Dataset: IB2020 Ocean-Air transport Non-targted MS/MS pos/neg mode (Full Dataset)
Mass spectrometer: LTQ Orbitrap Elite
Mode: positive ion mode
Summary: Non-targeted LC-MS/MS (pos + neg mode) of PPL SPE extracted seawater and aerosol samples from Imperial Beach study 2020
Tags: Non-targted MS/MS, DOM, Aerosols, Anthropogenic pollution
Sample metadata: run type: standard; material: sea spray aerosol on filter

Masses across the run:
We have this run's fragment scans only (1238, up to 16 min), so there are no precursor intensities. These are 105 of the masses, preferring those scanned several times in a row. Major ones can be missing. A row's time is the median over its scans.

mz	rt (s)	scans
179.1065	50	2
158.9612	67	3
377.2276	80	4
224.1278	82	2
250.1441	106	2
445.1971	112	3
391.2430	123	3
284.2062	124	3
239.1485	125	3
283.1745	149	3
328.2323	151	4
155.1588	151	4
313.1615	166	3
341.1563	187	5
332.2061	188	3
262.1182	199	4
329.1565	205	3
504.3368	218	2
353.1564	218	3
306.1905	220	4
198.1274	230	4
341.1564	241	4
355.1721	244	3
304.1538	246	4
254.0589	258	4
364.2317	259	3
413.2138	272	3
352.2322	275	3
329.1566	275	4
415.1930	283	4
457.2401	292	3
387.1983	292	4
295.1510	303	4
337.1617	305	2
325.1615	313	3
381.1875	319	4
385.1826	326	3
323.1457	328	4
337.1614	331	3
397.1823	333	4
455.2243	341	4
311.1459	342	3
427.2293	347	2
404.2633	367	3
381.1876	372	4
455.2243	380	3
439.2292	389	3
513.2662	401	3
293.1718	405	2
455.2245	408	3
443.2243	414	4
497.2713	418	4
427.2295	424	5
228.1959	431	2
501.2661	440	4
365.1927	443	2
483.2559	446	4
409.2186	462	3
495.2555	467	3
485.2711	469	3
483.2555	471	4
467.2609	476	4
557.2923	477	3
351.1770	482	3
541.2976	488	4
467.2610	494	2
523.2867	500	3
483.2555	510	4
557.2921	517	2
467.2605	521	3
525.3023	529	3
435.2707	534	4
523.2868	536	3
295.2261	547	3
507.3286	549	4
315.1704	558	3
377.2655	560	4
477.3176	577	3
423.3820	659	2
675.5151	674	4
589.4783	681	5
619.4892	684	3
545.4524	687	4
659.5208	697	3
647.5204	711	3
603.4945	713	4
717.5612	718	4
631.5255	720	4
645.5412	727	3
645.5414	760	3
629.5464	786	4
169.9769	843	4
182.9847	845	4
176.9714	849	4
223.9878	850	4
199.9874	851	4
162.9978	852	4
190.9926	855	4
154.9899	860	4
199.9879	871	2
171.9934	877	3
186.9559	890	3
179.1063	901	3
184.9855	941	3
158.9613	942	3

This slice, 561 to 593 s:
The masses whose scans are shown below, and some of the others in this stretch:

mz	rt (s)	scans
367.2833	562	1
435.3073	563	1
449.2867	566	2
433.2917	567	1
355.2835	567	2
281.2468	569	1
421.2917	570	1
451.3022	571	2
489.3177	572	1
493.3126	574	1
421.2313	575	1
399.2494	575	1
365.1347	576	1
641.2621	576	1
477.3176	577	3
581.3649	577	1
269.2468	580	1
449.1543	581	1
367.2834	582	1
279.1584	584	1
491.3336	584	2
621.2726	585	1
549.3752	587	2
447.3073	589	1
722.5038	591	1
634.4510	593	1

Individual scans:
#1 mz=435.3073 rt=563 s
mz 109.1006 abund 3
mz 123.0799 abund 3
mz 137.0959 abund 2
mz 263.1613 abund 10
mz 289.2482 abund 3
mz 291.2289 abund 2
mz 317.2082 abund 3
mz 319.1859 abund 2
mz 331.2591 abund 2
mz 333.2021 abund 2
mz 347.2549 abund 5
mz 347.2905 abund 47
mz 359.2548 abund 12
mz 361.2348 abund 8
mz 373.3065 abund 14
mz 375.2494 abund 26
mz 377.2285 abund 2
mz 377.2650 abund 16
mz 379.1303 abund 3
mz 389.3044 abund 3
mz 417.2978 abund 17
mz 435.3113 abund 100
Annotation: Small ions: 123.0799 C8H11O+, 109.1006 C8H13+.

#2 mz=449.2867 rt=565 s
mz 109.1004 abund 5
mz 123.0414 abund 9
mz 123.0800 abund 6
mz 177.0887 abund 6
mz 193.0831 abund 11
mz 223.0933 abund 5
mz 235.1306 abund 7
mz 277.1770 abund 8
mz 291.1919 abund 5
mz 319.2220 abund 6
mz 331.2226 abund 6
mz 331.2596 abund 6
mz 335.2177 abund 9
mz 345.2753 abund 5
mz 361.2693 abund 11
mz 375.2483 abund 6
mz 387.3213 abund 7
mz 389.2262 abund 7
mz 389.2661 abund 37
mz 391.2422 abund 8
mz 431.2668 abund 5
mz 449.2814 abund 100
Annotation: Neutral losses: C2H4O2 to 389.2661. Small ions: 123.0800 C8H11O+, 109.1004 C8H13+. Formula candidates: C24H42NaO6+ 0.10.

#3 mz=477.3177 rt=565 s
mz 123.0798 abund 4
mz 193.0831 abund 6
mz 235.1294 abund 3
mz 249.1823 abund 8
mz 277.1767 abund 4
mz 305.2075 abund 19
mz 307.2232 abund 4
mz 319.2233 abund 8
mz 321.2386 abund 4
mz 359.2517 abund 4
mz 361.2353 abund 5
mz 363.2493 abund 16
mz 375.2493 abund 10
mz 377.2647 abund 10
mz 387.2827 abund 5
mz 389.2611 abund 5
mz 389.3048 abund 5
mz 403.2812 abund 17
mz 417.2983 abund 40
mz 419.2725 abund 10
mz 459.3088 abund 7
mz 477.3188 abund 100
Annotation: Ion C26H46NaO6+, likely [M+Na]+ of C26H46O6; structure open.
Annotated peaks: 123.0798 = C8H11O+; 193.0831 = C9H14NaO3+; 235.1294 = C12H20NaO3+; 249.1823 = C14H26NaO2+; 277.1767 = C15H26NaO3+; 305.2075 = C17H30NaO3+; 307.2232 = C17H32NaO3+; 319.2233 = C18H32NaO3+; 321.2386 = C18H34NaO3+; 363.2493 = C20H36NaO4+; 375.2493 = C21H36NaO4+; 377.2647 = C21H38NaO4+; 389.3048 = C25H41O3+; 403.2812 = C23H40NaO4+ loss of C3H6O2; 417.2983 = C26H41O4+; 477.3188 = C26H46NaO6+ precursor

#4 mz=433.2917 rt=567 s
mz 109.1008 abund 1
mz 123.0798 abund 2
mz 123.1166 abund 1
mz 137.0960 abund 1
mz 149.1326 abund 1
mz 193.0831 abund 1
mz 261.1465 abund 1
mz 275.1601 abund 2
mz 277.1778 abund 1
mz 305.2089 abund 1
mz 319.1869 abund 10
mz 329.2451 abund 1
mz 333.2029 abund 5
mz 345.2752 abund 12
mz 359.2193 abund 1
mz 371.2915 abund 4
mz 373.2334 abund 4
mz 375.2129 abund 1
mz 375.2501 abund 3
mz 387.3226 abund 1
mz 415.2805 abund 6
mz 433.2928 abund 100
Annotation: Ion C24H42NaO5+, likely [M+Na]+ of C24H42O5; structure open.
Annotated peaks: 109.1008 = C8H13+; 123.0798 = C8H11O+; 123.1166 = C9H15+; 137.0960 = C9H13O+; 149.1326 = C11H17+; 193.0831 = C9H14NaO3+; 275.1601 = C15H24NaO3+; 277.1778 = C17H25O3+; 319.1869 = C17H28NaO4+; 329.2451 = C22H33O2+; 333.2029 = C18H30NaO4+; 345.2752 = C21H38NaO2+ loss of C3H4O3; 371.2915 = C23H40NaO2+ loss of CH2O3; 373.2334 = C21H34NaO4+ loss of C3H8O; 375.2129 = C20H32NaO5+ loss of C4H10; 375.2501 = C21H36NaO4+ loss of C3H6O; 415.2805 = C24H40NaO4+ loss of H2O; 433.2928 = C24H42NaO5+ precursor

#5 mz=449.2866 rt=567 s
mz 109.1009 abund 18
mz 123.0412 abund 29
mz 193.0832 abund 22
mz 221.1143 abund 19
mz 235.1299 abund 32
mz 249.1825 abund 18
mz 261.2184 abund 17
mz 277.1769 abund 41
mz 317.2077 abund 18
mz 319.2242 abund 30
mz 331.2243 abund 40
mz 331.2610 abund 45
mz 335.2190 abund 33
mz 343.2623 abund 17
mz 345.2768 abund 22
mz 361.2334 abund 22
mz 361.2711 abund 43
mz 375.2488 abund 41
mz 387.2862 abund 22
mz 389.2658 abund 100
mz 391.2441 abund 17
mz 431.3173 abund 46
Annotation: Neutral losses: C2H4O2 to 389.2658. Small ions: 109.1009 C8H13+.

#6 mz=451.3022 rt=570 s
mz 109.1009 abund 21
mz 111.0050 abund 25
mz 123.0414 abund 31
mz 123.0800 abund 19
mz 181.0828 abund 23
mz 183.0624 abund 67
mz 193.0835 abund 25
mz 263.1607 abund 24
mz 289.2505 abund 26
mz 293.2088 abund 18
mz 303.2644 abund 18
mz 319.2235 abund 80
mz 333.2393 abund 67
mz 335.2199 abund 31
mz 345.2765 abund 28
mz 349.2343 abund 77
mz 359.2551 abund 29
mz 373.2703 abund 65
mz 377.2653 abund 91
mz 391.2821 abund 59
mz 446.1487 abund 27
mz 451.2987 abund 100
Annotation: Tentative composition C24H44NaO6+. This ion alone may not settle the call.
Annotated peaks: 109.1009 = C8H13+; 111.0050 = C3H4NaO3+; 123.0800 = C8H11O+; 181.0828 = C8H14NaO3+; 183.0624 = C7H12NaO4+; 193.0835 = C9H14NaO3+; 263.1607 = C14H24NaO3+; 303.2644 = C19H36NaO+; 319.2235 = C18H32NaO3+; 333.2393 = C19H34NaO3+; 345.2765 = C23H37O2+; 349.2343 = C19H34NaO4+; 359.2551 = C21H36NaO3+ loss of C3H8O3; 373.2703 = C22H38NaO3+ loss of C2H6O3; 377.2653 = C21H38NaO4+ loss of C3H6O2; 391.2821 = C24H39O4+; 451.2987 = C24H44NaO6+ precursor

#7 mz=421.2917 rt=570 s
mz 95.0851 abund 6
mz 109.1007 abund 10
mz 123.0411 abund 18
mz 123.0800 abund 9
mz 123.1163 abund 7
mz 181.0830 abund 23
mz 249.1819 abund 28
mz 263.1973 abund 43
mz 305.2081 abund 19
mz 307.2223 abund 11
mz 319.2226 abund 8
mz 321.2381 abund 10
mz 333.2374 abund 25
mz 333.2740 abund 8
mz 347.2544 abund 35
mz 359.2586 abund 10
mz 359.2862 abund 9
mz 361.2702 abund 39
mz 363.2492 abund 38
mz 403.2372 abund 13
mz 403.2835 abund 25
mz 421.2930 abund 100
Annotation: Tentative composition C23H42NaO5+.
Annotated peaks: 95.0851 = C7H11+; 109.1007 = C8H13+; 123.0800 = C8H11O+; 123.1163 = C9H15+; 181.0830 = C8H14NaO3+; 249.1819 = C14H26NaO2+; 263.1973 = C15H28NaO2+; 305.2081 = C17H30NaO3+; 307.2223 = C17H32NaO3+; 319.2226 = C18H32NaO3+; 321.2381 = C18H34NaO3+; 347.2544 = C20H36NaO3+ loss of C3H6O2; 361.2702 = C21H38NaO3+ loss of C2H4O2; 363.2492 = C20H36NaO4+ loss of C3H6O; 421.2930 = C23H42NaO5+ precursor

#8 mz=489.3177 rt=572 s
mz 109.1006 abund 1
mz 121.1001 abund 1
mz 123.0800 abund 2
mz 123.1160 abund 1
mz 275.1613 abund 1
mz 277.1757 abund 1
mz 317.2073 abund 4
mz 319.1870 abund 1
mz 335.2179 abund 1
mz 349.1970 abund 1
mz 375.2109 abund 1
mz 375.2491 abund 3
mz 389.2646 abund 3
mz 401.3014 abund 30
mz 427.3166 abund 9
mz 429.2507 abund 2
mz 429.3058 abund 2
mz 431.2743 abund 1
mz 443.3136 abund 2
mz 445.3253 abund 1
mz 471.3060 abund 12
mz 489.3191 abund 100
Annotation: Tentative composition C27H46NaO6+.
Annotated peaks: 123.0800 = C8H11O+; 275.1613 = C15H24NaO3+; 317.2073 = C18H30NaO3+; 375.2491 = C21H36NaO4+; 389.2646 = C22H38NaO4+; 401.3014 = C24H42NaO3+ loss of C3H4O3; 427.3166 = C26H44NaO3+ loss of CH2O3; 471.3060 = C27H44NaO5+ loss of H2O; 489.3191 = C27H46NaO6+ precursor

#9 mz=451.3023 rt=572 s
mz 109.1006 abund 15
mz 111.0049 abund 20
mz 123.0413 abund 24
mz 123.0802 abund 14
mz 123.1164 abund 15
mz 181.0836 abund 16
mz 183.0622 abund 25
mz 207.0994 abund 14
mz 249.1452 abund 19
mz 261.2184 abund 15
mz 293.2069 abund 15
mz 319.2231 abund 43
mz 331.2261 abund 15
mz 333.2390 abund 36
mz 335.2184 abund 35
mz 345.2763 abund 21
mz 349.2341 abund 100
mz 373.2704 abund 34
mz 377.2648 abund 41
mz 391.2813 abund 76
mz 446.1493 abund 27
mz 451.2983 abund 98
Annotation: Neutral losses: C2H4O2 to 391.2813. Small ions: 123.1164 C9H15+, 123.0802 C8H11O+, 109.1006 C8H13+.

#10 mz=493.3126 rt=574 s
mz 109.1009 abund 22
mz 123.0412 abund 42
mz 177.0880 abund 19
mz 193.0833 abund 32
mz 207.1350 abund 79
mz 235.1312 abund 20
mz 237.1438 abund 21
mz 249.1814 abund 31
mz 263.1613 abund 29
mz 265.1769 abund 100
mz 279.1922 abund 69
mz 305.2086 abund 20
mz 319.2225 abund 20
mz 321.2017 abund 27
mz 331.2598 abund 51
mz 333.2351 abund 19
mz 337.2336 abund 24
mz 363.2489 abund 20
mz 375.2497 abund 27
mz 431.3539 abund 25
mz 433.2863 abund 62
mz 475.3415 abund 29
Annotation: Tentative composition C26H46NaO7+. This scan alone may not settle the call.
Annotated peaks: 109.1009 = C8H13+; 177.0880 = C9H14NaO2+; 193.0833 = C9H14NaO3+; 207.1350 = C11H20NaO2+; 235.1312 = C14H19O3+; 249.1814 = C14H26NaO2+; 263.1613 = C14H24NaO3+; 265.1769 = C14H26NaO3+; 279.1922 = C15H28NaO3+; 305.2086 = C17H30NaO3+; 319.2225 = C18H32NaO3+; 321.2017 = C17H30NaO4+; 331.2598 = C20H36NaO2+; 337.2336 = C18H34NaO4+; 363.2489 = C20H36NaO4+; 375.2497 = C21H36NaO4+

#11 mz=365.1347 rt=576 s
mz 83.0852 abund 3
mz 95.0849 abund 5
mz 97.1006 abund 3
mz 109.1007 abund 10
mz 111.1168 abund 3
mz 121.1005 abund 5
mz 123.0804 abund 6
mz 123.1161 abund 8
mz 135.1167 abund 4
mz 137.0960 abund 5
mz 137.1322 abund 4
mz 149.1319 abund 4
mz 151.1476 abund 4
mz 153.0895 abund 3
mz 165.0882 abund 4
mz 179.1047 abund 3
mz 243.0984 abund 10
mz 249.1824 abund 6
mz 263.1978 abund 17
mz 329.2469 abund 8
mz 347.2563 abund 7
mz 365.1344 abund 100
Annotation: Tentative composition C20H22NaO5+.
Annotated peaks: 83.0852 = C6H11+; 95.0849 = C7H11+; 97.1006 = C7H13+; 109.1007 = C8H13+; 111.1168 = C8H15+; 121.1005 = C9H13+; 123.0804 = C8H11O+; 123.1161 = C9H15+; 135.1167 = C10H15+; 137.0960 = C9H13O+; 137.1322 = C10H17+; 149.1319 = C11H17+; 153.0895 = C9H13O2+; 165.0882 = C8H14NaO2+; 243.0984 = C13H16NaO3+; 365.1344 = C20H22NaO5+ precursor

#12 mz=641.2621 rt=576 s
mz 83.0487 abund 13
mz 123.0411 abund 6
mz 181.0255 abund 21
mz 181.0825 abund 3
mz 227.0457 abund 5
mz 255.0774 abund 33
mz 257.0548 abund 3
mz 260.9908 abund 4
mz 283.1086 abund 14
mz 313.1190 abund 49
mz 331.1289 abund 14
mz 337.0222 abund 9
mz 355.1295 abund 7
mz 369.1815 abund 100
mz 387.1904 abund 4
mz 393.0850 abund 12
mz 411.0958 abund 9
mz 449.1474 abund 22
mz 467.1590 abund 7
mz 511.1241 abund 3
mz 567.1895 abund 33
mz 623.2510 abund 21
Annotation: Neutral losses: H2O to 623.2510. Small ions: 83.0487 C5H7O+. Formula candidates: C36H43NaO7P+ 0.14.

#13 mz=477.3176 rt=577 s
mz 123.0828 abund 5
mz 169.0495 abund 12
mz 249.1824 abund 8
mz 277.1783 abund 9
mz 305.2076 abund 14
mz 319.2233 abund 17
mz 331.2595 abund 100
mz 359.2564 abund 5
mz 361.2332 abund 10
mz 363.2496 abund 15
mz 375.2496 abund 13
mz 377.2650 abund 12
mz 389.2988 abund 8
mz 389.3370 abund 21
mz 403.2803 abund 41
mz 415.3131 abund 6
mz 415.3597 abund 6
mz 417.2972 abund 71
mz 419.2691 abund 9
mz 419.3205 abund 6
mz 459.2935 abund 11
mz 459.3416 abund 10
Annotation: Neutral losses: C2H4O2 to 417.2972, C6H10O4 to 331.2595. Formula candidates: C26H46NaO6+ 0.11.

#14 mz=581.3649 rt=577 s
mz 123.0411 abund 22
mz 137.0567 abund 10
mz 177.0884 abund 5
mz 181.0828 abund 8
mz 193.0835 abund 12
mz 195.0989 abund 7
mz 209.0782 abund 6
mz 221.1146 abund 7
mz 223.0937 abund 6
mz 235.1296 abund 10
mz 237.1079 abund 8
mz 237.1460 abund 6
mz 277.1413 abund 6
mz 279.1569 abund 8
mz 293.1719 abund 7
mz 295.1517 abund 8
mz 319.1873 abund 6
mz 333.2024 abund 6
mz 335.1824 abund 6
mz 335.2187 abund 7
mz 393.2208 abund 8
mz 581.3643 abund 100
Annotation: Tentative composition C30H54NaO9+. This ion alone may not settle the call.
Annotated peaks: 137.0567 = C6H10NaO2+; 177.0884 = C9H14NaO2+; 181.0828 = C8H14NaO3+; 193.0835 = C9H14NaO3+; 195.0989 = C9H16NaO3+; 209.0782 = C9H14NaO4+; 221.1146 = C11H18NaO3+; 223.0937 = C10H16NaO4+; 235.1296 = C12H20NaO3+; 237.1079 = C11H18NaO4+; 237.1460 = C12H22NaO3+; 293.1719 = C15H26NaO4+; 319.1873 = C17H28NaO4+; 333.2024 = C18H30NaO4+; 335.1824 = C17H28NaO5+; 335.2187 = C18H32NaO4+; 581.3643 = C30H54NaO9+ precursor

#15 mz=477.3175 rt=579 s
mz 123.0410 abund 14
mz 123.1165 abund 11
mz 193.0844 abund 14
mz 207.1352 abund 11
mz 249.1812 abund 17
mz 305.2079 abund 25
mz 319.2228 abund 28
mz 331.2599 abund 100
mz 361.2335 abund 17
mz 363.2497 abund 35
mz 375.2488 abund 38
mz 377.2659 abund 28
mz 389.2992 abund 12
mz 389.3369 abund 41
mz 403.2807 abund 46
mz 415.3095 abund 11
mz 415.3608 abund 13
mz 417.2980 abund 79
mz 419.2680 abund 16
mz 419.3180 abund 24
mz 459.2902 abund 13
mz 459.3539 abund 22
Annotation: Neutral losses: C6H10O4 to 331.2599. Small ions: 123.1165 C9H15+.

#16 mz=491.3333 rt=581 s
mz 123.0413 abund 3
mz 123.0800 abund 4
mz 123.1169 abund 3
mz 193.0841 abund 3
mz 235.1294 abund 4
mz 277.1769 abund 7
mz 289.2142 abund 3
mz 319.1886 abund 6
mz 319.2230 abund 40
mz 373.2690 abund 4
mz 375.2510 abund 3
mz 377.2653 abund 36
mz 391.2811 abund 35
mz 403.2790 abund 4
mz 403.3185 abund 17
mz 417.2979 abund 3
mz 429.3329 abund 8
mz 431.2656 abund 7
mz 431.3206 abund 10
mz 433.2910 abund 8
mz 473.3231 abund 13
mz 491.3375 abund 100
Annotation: Neutral losses: H2O to 473.3231. Small ions: 123.1169 C9H15+, 123.0800 C8H11O+. Formula candidates: C27H48NaO6+ 0.32.

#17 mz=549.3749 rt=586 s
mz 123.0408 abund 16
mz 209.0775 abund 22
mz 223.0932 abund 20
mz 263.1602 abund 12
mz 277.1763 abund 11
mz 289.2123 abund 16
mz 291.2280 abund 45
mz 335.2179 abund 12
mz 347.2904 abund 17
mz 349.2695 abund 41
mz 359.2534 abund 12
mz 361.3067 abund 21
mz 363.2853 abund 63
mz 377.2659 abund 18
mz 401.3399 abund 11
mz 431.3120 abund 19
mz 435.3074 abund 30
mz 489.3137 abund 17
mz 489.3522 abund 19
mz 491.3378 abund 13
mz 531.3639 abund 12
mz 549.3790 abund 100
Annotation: Neutral losses: H2O to 531.3639, C2H4O2 to 489.3522. Formula candidates: C30H54NaO7+ 0.64. If right, neutral C30H54O7, [M+Na]+. Assuming C30H54NaO7+: peaks explained: 531.3639 C30H52NaO6+, 489.3522 C28H50NaO5+, 431.3120 C25H44NaO4+, 401.3399 C27H45O2+, 377.2659 C21H38NaO4+, 363.2853 C21H40NaO3+, 361.3067 C22H42NaO2+, 359.2534 C21H36NaO3+, 349.2695 C20H38NaO3+, 347.2904 C21H40NaO2+, 335.2179 C18H32NaO4+, 291.2280 C17H32NaO2+, 289.2123 C17H30NaO2+, 277.1763 C15H26NaO3+, 263.1602 C14H24NaO3+, 223.0932 C10H16NaO4+, 209.0775 C9H14NaO4+.

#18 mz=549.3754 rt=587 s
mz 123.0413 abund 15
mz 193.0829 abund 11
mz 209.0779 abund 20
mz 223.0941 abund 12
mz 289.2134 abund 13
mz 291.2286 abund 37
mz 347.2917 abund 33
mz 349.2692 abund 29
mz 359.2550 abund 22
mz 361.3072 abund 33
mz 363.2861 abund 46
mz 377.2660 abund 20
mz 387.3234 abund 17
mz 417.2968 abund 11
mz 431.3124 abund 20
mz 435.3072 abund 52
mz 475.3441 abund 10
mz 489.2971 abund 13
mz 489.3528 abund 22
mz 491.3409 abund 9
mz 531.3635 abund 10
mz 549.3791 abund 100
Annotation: Neutral losses: H2O to 531.3635, C2H4O2 to 489.3528, C6H10O5 to 387.3234. Formula candidates: C30H54NaO7+ 0.42.

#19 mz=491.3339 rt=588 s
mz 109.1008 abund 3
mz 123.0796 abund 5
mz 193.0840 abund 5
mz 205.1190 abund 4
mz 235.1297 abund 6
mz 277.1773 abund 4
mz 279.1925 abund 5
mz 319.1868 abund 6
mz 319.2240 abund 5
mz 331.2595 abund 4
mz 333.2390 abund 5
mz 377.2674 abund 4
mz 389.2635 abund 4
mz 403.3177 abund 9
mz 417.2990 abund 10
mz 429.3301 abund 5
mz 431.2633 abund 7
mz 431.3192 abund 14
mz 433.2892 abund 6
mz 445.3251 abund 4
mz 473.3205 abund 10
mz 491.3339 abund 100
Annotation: Tentative composition C27H48NaO6+. This scan alone may not settle the call.
Annotated peaks: 109.1008 = C8H13+; 123.0796 = C8H11O+; 205.1190 = C11H18NaO2+; 235.1297 = C12H20NaO3+; 277.1773 = C15H26NaO3+; 279.1925 = C15H28NaO3+; 319.1868 = C17H28NaO4+; 319.2240 = C18H32NaO3+; 331.2595 = C20H36NaO2+; 333.2390 = C19H34NaO3+; 377.2674 = C23H37O4+; 389.2635 = C22H38NaO4+; 403.3177 = C24H44NaO3+ loss of C3H4O3; 417.2990 = C26H41O4+; 473.3205 = C27H46NaO5+ loss of H2O; 491.3339 = C27H48NaO6+ precursor

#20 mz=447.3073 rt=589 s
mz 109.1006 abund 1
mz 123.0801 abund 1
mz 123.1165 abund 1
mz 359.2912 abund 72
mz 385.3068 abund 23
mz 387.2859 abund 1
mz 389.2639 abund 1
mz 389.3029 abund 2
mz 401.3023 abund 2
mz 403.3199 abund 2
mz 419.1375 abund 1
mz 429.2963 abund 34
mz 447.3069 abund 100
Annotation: Ion C25H44NaO5+, likely [M+Na]+ of C25H44O5; structure open.
Annotated peaks: 359.2912 = C22H40NaO2+ loss of C3H4O3; 385.3068 = C24H42NaO2+ loss of CH2O3; 429.2963 = C25H42NaO4+ loss of H2O; 447.3069 = C25H44NaO5+ precursor

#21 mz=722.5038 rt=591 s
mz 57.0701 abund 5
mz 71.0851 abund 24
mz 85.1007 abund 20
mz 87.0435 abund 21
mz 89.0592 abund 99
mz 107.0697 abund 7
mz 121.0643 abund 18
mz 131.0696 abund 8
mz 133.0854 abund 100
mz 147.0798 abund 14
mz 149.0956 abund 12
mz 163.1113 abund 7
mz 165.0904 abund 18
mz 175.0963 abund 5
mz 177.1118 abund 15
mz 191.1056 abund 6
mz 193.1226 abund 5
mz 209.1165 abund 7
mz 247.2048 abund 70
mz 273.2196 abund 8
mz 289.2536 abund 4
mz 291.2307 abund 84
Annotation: Tentatively CCCCCCCCCc1ccc(OCCOCCOCCOCCOCCOCCOCCOCCOCCOCCOCCO)cc1 or a related isomer (C37H68O12, [M+NH4]+).
Candidates for C37H68O12 [M+NH4]+, with the chance of each: 0.37 CCCCCCCCCc1ccc(OCCOCCOCCOCCOCCOCCOCCOCCOCCOCCOCCO)cc1; 0.11 CCCCCCC(C)(C)c1ccc(OCCOCCOCCOCCOCCOCCOCCOCCOCCOCCOCCO)cc1; 0.06 CCC(C)CCC(CC)c1ccc(OCCOCCOCCOCCOCCOCCOCCOCCOCCOCCOCCO)cc1; 0.46 not listed
Annotated peaks: 57.0701 = C4H9+; 71.0851 = C5H11+; 85.1007 = C6H13+; 87.0435 = C4H7O2+; 89.0592 = C4H9O2+; 107.0697 = C4H11O3+; 121.0643 = C8H9O+; 131.0696 = C6H11O3+; 133.0854 = C6H13O3+; 147.0798 = C10H11O+; 149.0956 = C10H13O+; 163.1113 = C11H15O+; 165.0904 = C10H13O2+; 175.0963 = C8H15O4+; 177.1118 = C8H17O4+; 191.1056 = C12H15O2+; 209.1165 = C12H17O3+; 247.2048 = C17H27O+; 273.2196 = C19H29O+; 291.2307 = C19H31O2+

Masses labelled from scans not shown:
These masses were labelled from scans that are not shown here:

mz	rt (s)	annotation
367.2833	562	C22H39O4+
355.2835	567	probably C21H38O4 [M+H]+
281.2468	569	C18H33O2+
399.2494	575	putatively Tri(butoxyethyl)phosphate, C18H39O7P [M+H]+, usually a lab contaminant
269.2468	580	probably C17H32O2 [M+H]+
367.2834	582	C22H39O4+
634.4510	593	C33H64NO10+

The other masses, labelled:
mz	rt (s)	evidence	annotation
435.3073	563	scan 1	unknown
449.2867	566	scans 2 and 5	unknown
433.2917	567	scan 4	probably C24H42O5 [M+Na]+
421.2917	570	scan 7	tentatively C23H42NaO5+
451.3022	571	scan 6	tentatively C24H44NaO6+
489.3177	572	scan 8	tentatively C27H46NaO6+
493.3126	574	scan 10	tentatively C26H46NaO7+
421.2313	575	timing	probably [M+Na]+ of the molecule that gives 399.2494 (putatively Tri(butoxyethyl)phosphate), usually a lab contaminant
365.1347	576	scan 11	tentatively C20H22NaO5+
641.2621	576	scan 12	unknown
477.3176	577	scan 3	probably C26H46O6 [M+Na]+
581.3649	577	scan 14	tentatively C30H54NaO9+
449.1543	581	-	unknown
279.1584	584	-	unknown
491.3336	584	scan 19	tentatively C27H48NaO6+
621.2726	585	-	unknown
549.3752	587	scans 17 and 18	unknown
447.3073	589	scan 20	probably C25H44O5 [M+Na]+
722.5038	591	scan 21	tentatively CCCCCCCCCc1ccc(OCCOCCOCCOCCOCCOCCOCCOCCOCCOCCOCCO)cc1 or an isomer, C37H68O12 [M+NH4]+, usually a lab contaminant

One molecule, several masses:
- At 575 s, 2 masses probably come from one molecule, putatively Tri(butoxyethyl)phosphate (C18H39O7P), usually a lab contaminant: 399.2494 [M+H]+ and 421.2313 [M+Na]+.